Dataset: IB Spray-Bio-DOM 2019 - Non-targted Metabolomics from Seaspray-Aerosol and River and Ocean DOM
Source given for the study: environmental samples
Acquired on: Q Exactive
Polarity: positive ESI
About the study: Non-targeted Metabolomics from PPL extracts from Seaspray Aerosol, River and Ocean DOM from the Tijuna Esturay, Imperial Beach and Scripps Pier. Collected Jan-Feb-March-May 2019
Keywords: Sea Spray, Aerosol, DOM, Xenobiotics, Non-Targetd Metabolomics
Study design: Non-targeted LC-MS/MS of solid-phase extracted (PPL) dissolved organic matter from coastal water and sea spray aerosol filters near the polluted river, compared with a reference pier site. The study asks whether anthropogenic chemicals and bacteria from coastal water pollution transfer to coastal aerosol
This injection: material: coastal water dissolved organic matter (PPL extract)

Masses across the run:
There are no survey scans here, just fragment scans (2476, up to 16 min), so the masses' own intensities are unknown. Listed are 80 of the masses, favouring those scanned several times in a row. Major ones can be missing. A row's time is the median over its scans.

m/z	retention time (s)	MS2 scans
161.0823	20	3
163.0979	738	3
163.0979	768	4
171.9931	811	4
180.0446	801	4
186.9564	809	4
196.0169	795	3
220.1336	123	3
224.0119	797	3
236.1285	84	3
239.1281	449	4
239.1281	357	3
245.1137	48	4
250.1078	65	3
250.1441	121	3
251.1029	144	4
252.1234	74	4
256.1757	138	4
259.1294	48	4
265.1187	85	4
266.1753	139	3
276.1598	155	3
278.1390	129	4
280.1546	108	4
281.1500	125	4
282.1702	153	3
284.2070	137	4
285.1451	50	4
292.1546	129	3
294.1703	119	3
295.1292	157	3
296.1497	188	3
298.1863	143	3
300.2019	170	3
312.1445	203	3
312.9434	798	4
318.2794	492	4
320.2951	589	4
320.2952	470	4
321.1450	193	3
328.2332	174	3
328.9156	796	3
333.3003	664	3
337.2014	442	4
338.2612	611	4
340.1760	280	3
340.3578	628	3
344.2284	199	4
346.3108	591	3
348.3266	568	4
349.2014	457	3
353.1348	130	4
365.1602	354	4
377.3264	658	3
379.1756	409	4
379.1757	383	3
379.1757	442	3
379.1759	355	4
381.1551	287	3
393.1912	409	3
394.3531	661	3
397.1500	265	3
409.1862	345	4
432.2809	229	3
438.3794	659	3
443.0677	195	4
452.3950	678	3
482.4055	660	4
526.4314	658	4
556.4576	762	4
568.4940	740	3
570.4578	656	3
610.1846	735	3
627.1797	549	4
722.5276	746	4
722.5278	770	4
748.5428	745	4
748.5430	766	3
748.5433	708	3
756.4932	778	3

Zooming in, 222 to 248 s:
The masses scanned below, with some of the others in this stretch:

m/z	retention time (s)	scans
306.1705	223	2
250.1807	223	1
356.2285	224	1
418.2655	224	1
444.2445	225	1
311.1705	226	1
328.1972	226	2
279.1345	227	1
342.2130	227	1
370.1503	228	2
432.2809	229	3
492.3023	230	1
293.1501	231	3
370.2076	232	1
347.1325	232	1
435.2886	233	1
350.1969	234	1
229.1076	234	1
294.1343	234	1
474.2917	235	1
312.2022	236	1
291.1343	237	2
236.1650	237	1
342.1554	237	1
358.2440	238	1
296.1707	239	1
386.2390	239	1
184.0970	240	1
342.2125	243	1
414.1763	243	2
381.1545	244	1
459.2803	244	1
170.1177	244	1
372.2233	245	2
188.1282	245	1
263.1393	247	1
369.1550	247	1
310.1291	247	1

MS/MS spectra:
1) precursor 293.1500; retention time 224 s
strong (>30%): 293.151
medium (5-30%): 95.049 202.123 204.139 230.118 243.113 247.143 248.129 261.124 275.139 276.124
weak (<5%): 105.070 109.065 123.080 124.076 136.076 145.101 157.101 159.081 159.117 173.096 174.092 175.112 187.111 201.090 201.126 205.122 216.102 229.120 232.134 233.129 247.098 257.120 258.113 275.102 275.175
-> Ion formula C15H21N2O4+; adduct and structure open.
Fragment ions:
- 95.049 = C6H7O+
- 105.070 = C8H9+
- 109.065 = C7H9O+
- 123.080 = C8H11O+
- 124.076 = C7H10NO+
- 136.076 = C8H10NO+
- 145.101 = C11H13+
- 157.101 = C12H13+
- 159.081 = C11H11O+
- 159.117 = C12H15+
- 173.096 = C12H13O+
- 174.092 = C11H12NO+
- 175.112 = C12H15O+
- 187.111 = C13H15O+
- 202.123 = C13H16NO+
- 204.139 = C13H18NO+
- 205.122 = C13H17O2+
- 216.102 = C13H14NO2+
- 230.118 = C14H16NO2+
- 232.134 = C14H18NO2+
- 233.129 = C13H17N2O2+
- 243.113 = C14H15N2O2+
- 247.098 = C14H15O4+
- 248.129 = C14H18NO3+
- 258.113 = C15H16NO3+
- 261.124 = C14H17N2O3+
- 275.139 = C15H19N2O3+
- 276.124 = C15H18NO4+
- 293.151 = C15H21N2O4+ precursor
Candidates for C15H20N2O4 [M+H]+, with the chance of each:
- 0.05 Epiderstatin, CC1CC(C)C(O)=NC1=CC(=O)CC1CC(=O)N=C(O)C1
- 0.05 Bripiodionen, CC(C)C1OC(=C2C(=O)C(CC(N)=O)N=C2O)C=CC1C
- 0.90 none of these

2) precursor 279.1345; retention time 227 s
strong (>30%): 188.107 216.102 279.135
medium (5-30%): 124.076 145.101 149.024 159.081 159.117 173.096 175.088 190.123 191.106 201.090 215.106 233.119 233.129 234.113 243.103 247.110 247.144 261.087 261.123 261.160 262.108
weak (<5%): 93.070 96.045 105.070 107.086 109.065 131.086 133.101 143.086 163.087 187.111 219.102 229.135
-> Tentative composition C14H19N2O4+.
Fragment ions:
- 93.070 = C7H9+
- 96.045 = C5H6NO+
- 105.070 = C8H9+
- 107.086 = C8H11+
- 109.065 = C7H9O+
- 124.076 = C7H10NO+
- 131.086 = C10H11+
- 133.101 = C10H13+
- 143.086 = C11H11+
- 145.101 = C11H13+
- 149.024 = C8H5O3+
- 159.081 = C11H11O+
- 159.117 = C12H15+
- 163.087 = C9H11N2O+
- 173.096 = C12H13O+
- 188.107 = C12H14NO+
- 190.123 = C12H16NO+
- 216.102 = C13H14NO2+
- 219.102 = C13H15O3+
- 233.129 = C13H17N2O2+
- 234.113 = C13H16NO3+
- 261.123 = C14H17N2O3+
- 262.108 = C14H16NO4+
- 279.135 = C14H19N2O4+ precursor

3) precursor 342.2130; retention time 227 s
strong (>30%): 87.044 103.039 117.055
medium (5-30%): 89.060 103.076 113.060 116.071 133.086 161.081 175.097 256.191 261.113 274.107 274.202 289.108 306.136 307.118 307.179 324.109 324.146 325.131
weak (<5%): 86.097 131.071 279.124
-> C14H32NO8+; most likely C14H28O8 as [M+NH4]+. No structure assigned.
Fragment ions:
- 87.044 = C4H7O2+
- 89.060 = C4H9O2+
- 103.039 = C4H7O3+
- 103.076 = C5H11O2+
- 113.060 = C6H9O2+
- 117.055 = C5H9O3+
- 131.071 = C6H11O3+
- 133.086 = C6H13O3+
- 161.081 = C7H13O4+
- 175.097 = C8H15O4+

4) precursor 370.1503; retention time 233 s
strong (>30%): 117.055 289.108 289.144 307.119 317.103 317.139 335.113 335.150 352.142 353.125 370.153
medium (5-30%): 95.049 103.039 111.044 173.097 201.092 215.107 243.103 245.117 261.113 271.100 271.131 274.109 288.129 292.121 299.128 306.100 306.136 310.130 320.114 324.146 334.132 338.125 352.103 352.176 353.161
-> Ion formula C17H24NO8+; adduct and structure open.
Fragment ions:
- 95.049 = C6H7O+
- 103.039 = C4H7O3+
- 111.044 = C6H7O2+
- 117.055 = C5H9O3+
- 173.097 = C12H13O+
- 201.092 = C13H13O2+
- 215.107 = C14H15O2+
- 243.103 = C15H15O3+
- 245.117 = C15H17O3+
- 261.113 = C15H17O4+
- 289.108 = C16H17O5+
- 307.119 = C16H19O6+
- 310.130 = C15H20NO6+
- 317.103 = C17H17O6+
- 320.114 = C16H18NO6+
- 335.113 = C17H19O7+
- 338.125 = C16H20NO7+
- 353.125 = C17H21O8+
- 370.153 = C17H24NO8+ precursor

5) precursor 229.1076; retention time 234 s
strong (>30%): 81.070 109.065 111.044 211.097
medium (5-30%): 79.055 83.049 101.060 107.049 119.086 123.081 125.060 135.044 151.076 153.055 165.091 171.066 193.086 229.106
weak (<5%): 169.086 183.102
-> C11H17O5+; most likely C11H16O5 as [M+H]+. No structure assigned.
Fragment ions:
- 79.055 = C6H7+
- 81.070 = C6H9+
- 83.049 = C5H7O+
- 101.060 = C5H9O2+
- 107.049 = C7H7O+
- 109.065 = C7H9O+
- 111.044 = C6H7O2+
- 119.086 = C9H11+
- 123.081 = C8H11O+
- 125.060 = C7H9O2+
- 135.044 = C8H7O2+
- 151.076 = C9H11O2+
- 153.055 = C8H9O3+
- 165.091 = C10H13O2+
- 169.086 = C9H13O3+
- 171.066 = C8H11O4+
- 183.102 = C10H15O3+
- 193.086 = C11H13O3+
- 211.097 = C11H15O4+
- 229.106 = C11H17O5+ precursor

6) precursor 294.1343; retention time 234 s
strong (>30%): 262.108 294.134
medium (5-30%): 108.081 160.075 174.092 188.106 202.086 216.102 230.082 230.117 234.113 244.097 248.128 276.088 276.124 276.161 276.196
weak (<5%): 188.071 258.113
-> C15H20NO5+; most likely C15H19NO5 as [M+H]+. No structure assigned.
Fragment ions:
- 108.081 = C7H10N+
- 160.075 = C10H10NO+
- 174.092 = C11H12NO+
- 188.071 = C11H10NO2+
- 202.086 = C12H12NO2+
- 216.102 = C13H14NO2+
- 230.082 = C13H12NO3+
- 230.117 = C14H16NO2+
- 234.113 = C13H16NO3+
- 244.097 = C14H14NO3+
- 248.128 = C14H18NO3+
- 258.113 = C15H16NO3+
- 262.108 = C14H16NO4+
- 276.124 = C15H18NO4+
- 294.134 = C15H20NO5+ precursor

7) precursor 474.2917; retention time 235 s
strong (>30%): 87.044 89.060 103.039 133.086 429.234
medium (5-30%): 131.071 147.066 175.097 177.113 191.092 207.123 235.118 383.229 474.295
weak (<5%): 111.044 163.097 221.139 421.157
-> C20H44NO11+; most likely C20H40O11 as [M+NH4]+. No structure assigned.
Fragment ions:
- 87.044 = C4H7O2+
- 89.060 = C4H9O2+
- 103.039 = C4H7O3+
- 111.044 = C6H7O2+
- 131.071 = C6H11O3+
- 133.086 = C6H13O3+
- 147.066 = C6H11O4+
- 163.097 = C7H15O4+
- 175.097 = C8H15O4+
- 177.113 = C8H17O4+
- 191.092 = C8H15O5+
- 207.123 = C9H19O5+
- 221.139 = C10H21O5+
- 235.118 = C10H19O6+
- 383.229 = C17H35O9+
- 429.234 = C18H37O11+
- 474.295 = C20H44NO11+ precursor
Candidates for C20H40O11 [M+NH4]+, with the chance of each:
- 0.19 CCOC(=O)COCCOCCOCCOCCOCCOCCOCCOCCO (in silico)
- 0.81 none of these

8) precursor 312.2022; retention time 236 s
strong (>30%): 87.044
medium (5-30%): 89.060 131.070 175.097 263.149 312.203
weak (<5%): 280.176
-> C13H30NO7+; most likely C13H26O7 as [M+NH4]+. No structure assigned. Class: Organooxygen compounds.
Fragment ions:
- 87.044 = C4H7O2+
- 89.060 = C4H9O2+
- 131.070 = C6H11O3+
- 263.149 = C12H23O6+
- 280.176 = C12H26NO6+
- 312.203 = C13H30NO7+ precursor
Candidates for C13H26O7 [M+NH4]+, with the chance of each:
- 0.18 COCCOCCOCCOCCOCCOC(C)=O
- 0.07 2-methoxy-1,4,7,10,13,16-hexaoxacyclooctadecane, COC1COCCOCCOCCOCCOCCO1
- 0.03 COCCOCCOCCOCCOCCOCC=O
- 0.72 none of these

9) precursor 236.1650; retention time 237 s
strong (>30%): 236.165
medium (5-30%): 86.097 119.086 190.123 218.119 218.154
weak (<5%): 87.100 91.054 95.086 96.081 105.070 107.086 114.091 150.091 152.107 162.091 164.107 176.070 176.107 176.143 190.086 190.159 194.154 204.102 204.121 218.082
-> Ion formula C14H22NO2+; adduct and structure open.
Fragment ions:
- 86.097 = C5H12N+
- 91.054 = C7H7+
- 95.086 = C7H11+
- 96.081 = C6H10N+
- 105.070 = C8H9+
- 107.086 = C8H11+
- 114.091 = C6H12NO+
- 119.086 = C9H11+
- 150.091 = C9H12NO+
- 152.107 = C9H14NO+
- 162.091 = C10H12NO+
- 164.107 = C10H14NO+
- 176.107 = C11H14NO+
- 176.143 = C12H18N+
- 190.123 = C12H16NO+
- 190.159 = C13H20N+
- 194.154 = C12H20NO+
- 218.154 = C14H20NO+
- 236.165 = C14H22NO2+ precursor

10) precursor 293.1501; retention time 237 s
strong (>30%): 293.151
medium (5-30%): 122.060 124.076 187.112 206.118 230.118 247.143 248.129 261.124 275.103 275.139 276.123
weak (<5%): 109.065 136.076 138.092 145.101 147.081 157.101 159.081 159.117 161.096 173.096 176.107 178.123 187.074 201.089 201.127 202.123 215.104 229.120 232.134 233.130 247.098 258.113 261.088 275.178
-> Ion formula C15H21N2O4+; adduct and structure open.
Fragment ions:
- 109.065 = C7H9O+
- 122.060 = C7H8NO+
- 124.076 = C7H10NO+
- 136.076 = C8H10NO+
- 138.092 = C8H12NO+
- 145.101 = C11H13+
- 147.081 = C10H11O+
- 157.101 = C12H13+
- 159.081 = C11H11O+
- 159.117 = C12H15+
- 161.096 = C11H13O+
- 173.096 = C12H13O+
- 176.107 = C11H14NO+
- 178.123 = C11H16NO+
- 187.112 = C13H15O+
- 201.127 = C14H17O+
- 202.123 = C13H16NO+
- 206.118 = C12H16NO2+
- 230.118 = C14H16NO2+
- 232.134 = C14H18NO2+
- 247.098 = C14H15O4+
- 248.129 = C14H18NO3+
- 258.113 = C15H16NO3+
- 261.124 = C14H17N2O3+
- 275.139 = C15H19N2O3+
- 276.123 = C15H18NO4+
- 293.151 = C15H21N2O4+ precursor
Candidates for C15H20N2O4 [M+H]+, with the chance of each:
- 0.06 Epiderstatin, CC1CC(C)C(O)=NC1=CC(=O)CC1CC(=O)N=C(O)C1
- 0.04 Bripiodionen, CC(C)C1OC(=C2C(=O)C(CC(N)=O)N=C2O)C=CC1C
- 0.90 none of these

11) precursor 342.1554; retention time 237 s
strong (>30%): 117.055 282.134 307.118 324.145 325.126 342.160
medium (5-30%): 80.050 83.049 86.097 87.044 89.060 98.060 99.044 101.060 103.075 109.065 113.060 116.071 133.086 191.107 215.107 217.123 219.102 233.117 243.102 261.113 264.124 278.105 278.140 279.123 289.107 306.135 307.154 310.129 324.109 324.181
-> Ion formula C16H24NO7+; adduct and structure open.
Fragment ions:
- 83.049 = C5H7O+
- 87.044 = C4H7O2+
- 89.060 = C4H9O2+
- 99.044 = C5H7O2+
- 101.060 = C5H9O2+
- 103.075 = C5H11O2+
- 109.065 = C7H9O+
- 113.060 = C6H9O2+
- 117.055 = C5H9O3+
- 133.086 = C6H13O3+
- 191.107 = C12H15O2+
- 215.107 = C14H15O2+
- 217.123 = C14H17O2+
- 219.102 = C13H15O3+
- 233.117 = C14H17O3+
- 243.102 = C15H15O3+
- 261.113 = C15H17O4+
- 279.123 = C15H19O5+
- 282.134 = C14H20NO5+
- 289.107 = C16H17O5+
- 307.118 = C16H19O6+
- 310.129 = C15H20NO6+
- 324.145 = C16H22NO6+

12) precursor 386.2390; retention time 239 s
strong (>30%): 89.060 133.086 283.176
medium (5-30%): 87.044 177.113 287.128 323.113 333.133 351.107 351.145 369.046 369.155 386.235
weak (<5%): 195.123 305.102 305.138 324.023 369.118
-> C16H36NO9+; most likely C16H32O9 as [M+NH4]+. No structure assigned.
Fragment ions:
- 87.044 = C4H7O2+
- 89.060 = C4H9O2+
- 133.086 = C6H13O3+
- 177.113 = C8H17O4+
- 195.123 = C8H19O5+
- 283.176 = C12H27O7+
- 386.235 = C16H36NO9+ precursor
Candidates for C16H32O9 [M+NH4]+, with the chance of each:
- 0.13 COC(=O)CCOCCOCCOCCOCCOCCOCCO
- 0.87 none of these

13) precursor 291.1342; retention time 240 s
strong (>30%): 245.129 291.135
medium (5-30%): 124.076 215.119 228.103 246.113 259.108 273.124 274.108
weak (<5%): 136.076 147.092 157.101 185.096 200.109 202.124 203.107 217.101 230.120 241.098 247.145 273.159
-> Ion formula C15H19N2O4+; adduct and structure open.
Fragment ions:
- 124.076 = C7H10NO+
- 136.076 = C8H10NO+
- 147.092 = C9H11N2+
- 157.101 = C12H13+
- 185.096 = C13H13O+
- 202.124 = C13H16NO+
- 203.107 = C13H15O2+
- 215.119 = C13H15N2O+
- 228.103 = C14H14NO2+
- 241.098 = C14H13N2O2+
- 245.129 = C14H17N2O2+
- 246.113 = C14H16NO3+
- 247.145 = C14H19N2O2+
- 259.108 = C14H15N2O3+
- 273.124 = C15H17N2O3+
- 274.108 = C15H16NO4+
- 291.135 = C15H19N2O4+ precursor

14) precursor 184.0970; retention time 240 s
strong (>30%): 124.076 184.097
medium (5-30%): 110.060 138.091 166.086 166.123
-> C9H14NO3+; most likely C9H13NO3 as [M+H]+. No structure assigned.
Fragment ions:
- 110.060 = C6H8NO+
- 124.076 = C7H10NO+
- 138.091 = C8H12NO+
- 166.086 = C9H12NO2+
- 184.097 = C9H14NO3+ precursor
Candidates for C9H13NO3 [M+H]+, with the chance of each:
- 0.07 CC1(C)OC(=O)C2C(=O)NCCC21
- 0.04 O=C(O)CC12CCCN1C(=O)CC2 (in silico)
- 0.89 none of these

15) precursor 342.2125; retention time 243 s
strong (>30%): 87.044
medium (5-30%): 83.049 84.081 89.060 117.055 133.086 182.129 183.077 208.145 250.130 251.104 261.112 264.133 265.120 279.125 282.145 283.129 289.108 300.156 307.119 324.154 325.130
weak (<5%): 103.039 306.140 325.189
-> C14H32NO8+; most likely C14H28O8 as [M+NH4]+. No structure assigned.
Fragment ions:
- 83.049 = C5H7O+
- 87.044 = C4H7O2+
- 89.060 = C4H9O2+
- 103.039 = C4H7O3+
- 117.055 = C5H9O3+
- 133.086 = C6H13O3+

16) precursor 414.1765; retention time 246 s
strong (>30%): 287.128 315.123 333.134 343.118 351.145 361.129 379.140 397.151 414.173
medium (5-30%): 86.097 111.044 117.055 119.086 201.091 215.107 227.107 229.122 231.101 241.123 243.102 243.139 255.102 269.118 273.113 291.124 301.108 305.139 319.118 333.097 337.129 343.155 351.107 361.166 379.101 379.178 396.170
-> Ion formula C19H28NO9+; adduct and structure open.
Fragment ions:
- 111.044 = C6H7O2+
- 117.055 = C5H9O3+
- 119.086 = C9H11+
- 201.091 = C13H13O2+
- 215.107 = C14H15O2+
- 227.107 = C15H15O2+
- 229.122 = C15H17O2+
- 241.123 = C16H17O2+
- 255.102 = C16H15O3+
- 269.118 = C17H17O3+
- 273.113 = C16H17O4+
- 287.128 = C17H19O4+
- 301.108 = C17H17O5+
- 305.139 = C17H21O5+
- 315.123 = C18H19O5+
- 319.118 = C17H19O6+
- 333.097 = C17H17O7+
- 333.134 = C18H21O6+
- 337.129 = C17H21O7+
- 343.118 = C19H19O6+
- 351.107 = C17H19O8+
- 351.145 = C18H23O7+
- 361.129 = C19H21O7+
- 379.140 = C19H23O8+
- 397.151 = C19H25O9+
- 414.173 = C19H28NO9+ precursor

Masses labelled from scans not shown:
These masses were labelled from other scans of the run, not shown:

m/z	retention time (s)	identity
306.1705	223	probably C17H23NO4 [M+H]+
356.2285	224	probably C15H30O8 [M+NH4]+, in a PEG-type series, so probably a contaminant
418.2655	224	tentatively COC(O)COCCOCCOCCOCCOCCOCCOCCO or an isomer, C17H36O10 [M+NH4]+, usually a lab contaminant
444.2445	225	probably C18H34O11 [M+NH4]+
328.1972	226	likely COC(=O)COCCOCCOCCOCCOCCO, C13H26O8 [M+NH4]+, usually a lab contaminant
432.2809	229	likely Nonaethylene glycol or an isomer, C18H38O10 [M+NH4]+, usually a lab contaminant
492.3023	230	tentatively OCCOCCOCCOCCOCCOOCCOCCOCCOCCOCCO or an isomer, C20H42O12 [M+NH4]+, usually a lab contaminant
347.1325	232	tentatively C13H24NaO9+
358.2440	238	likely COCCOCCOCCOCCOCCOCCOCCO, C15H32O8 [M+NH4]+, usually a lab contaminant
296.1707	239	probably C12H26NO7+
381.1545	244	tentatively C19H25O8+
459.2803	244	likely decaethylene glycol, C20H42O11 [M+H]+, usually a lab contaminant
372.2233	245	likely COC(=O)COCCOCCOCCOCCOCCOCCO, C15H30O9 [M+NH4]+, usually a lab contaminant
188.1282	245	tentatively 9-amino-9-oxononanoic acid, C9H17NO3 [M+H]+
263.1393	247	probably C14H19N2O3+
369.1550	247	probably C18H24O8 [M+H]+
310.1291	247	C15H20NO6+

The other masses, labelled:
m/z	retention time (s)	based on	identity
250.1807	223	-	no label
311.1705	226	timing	probably [M+H]+ of the molecule that gives 328.1972 (likely COC(=O)COCCOCCOCCOCCOCCO), usually a lab contaminant
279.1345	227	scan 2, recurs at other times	tentatively C14H19N2O4+ (perhaps background, or a peak's tail)
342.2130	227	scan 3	probably C14H28O8 [M+NH4]+, in a PEG-type series, so probably a contaminant
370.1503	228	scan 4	C17H24NO8+
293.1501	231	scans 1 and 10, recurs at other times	C15H21N2O4+ (perhaps background, or a peak's tail)
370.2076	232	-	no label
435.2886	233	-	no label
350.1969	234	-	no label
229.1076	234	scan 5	probably C11H16O5 [M+H]+
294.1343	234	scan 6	probably C15H19NO5 [M+H]+
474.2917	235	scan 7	probably C20H40O11 [M+NH4]+, in a PEG-type series, so probably a contaminant
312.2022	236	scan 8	probably C13H26O7 [M+NH4]+, in a PEG-type series, so probably a contaminant
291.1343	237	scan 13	C15H19N2O4+
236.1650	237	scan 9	C14H22NO2+
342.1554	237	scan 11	C16H24NO7+
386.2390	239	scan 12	probably C16H32O9 [M+NH4]+, in a PEG-type series, so probably a contaminant
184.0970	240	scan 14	probably C9H13NO3 [M+H]+
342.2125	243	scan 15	probably C14H28O8 [M+NH4]+, in a PEG-type series, so probably a contaminant
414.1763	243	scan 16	C19H28NO9+
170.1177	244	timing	probably [M+H-H2O]+ of the molecule that gives 188.1282 (tentatively 9-amino-9-oxononanoic acid)

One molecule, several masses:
- At 226 s, 2 masses probably come from one molecule, likely COC(=O)COCCOCCOCCOCCOCCO (C13H26O8), usually a lab contaminant: 328.1972 [M+NH4]+ and 311.1705 [M+H]+.
- At 245 s, 2 masses probably come from one molecule, tentatively 9-amino-9-oxononanoic acid (C9H17NO3): 188.1282 [M+H]+ and 170.1177 [M+H-H2O]+.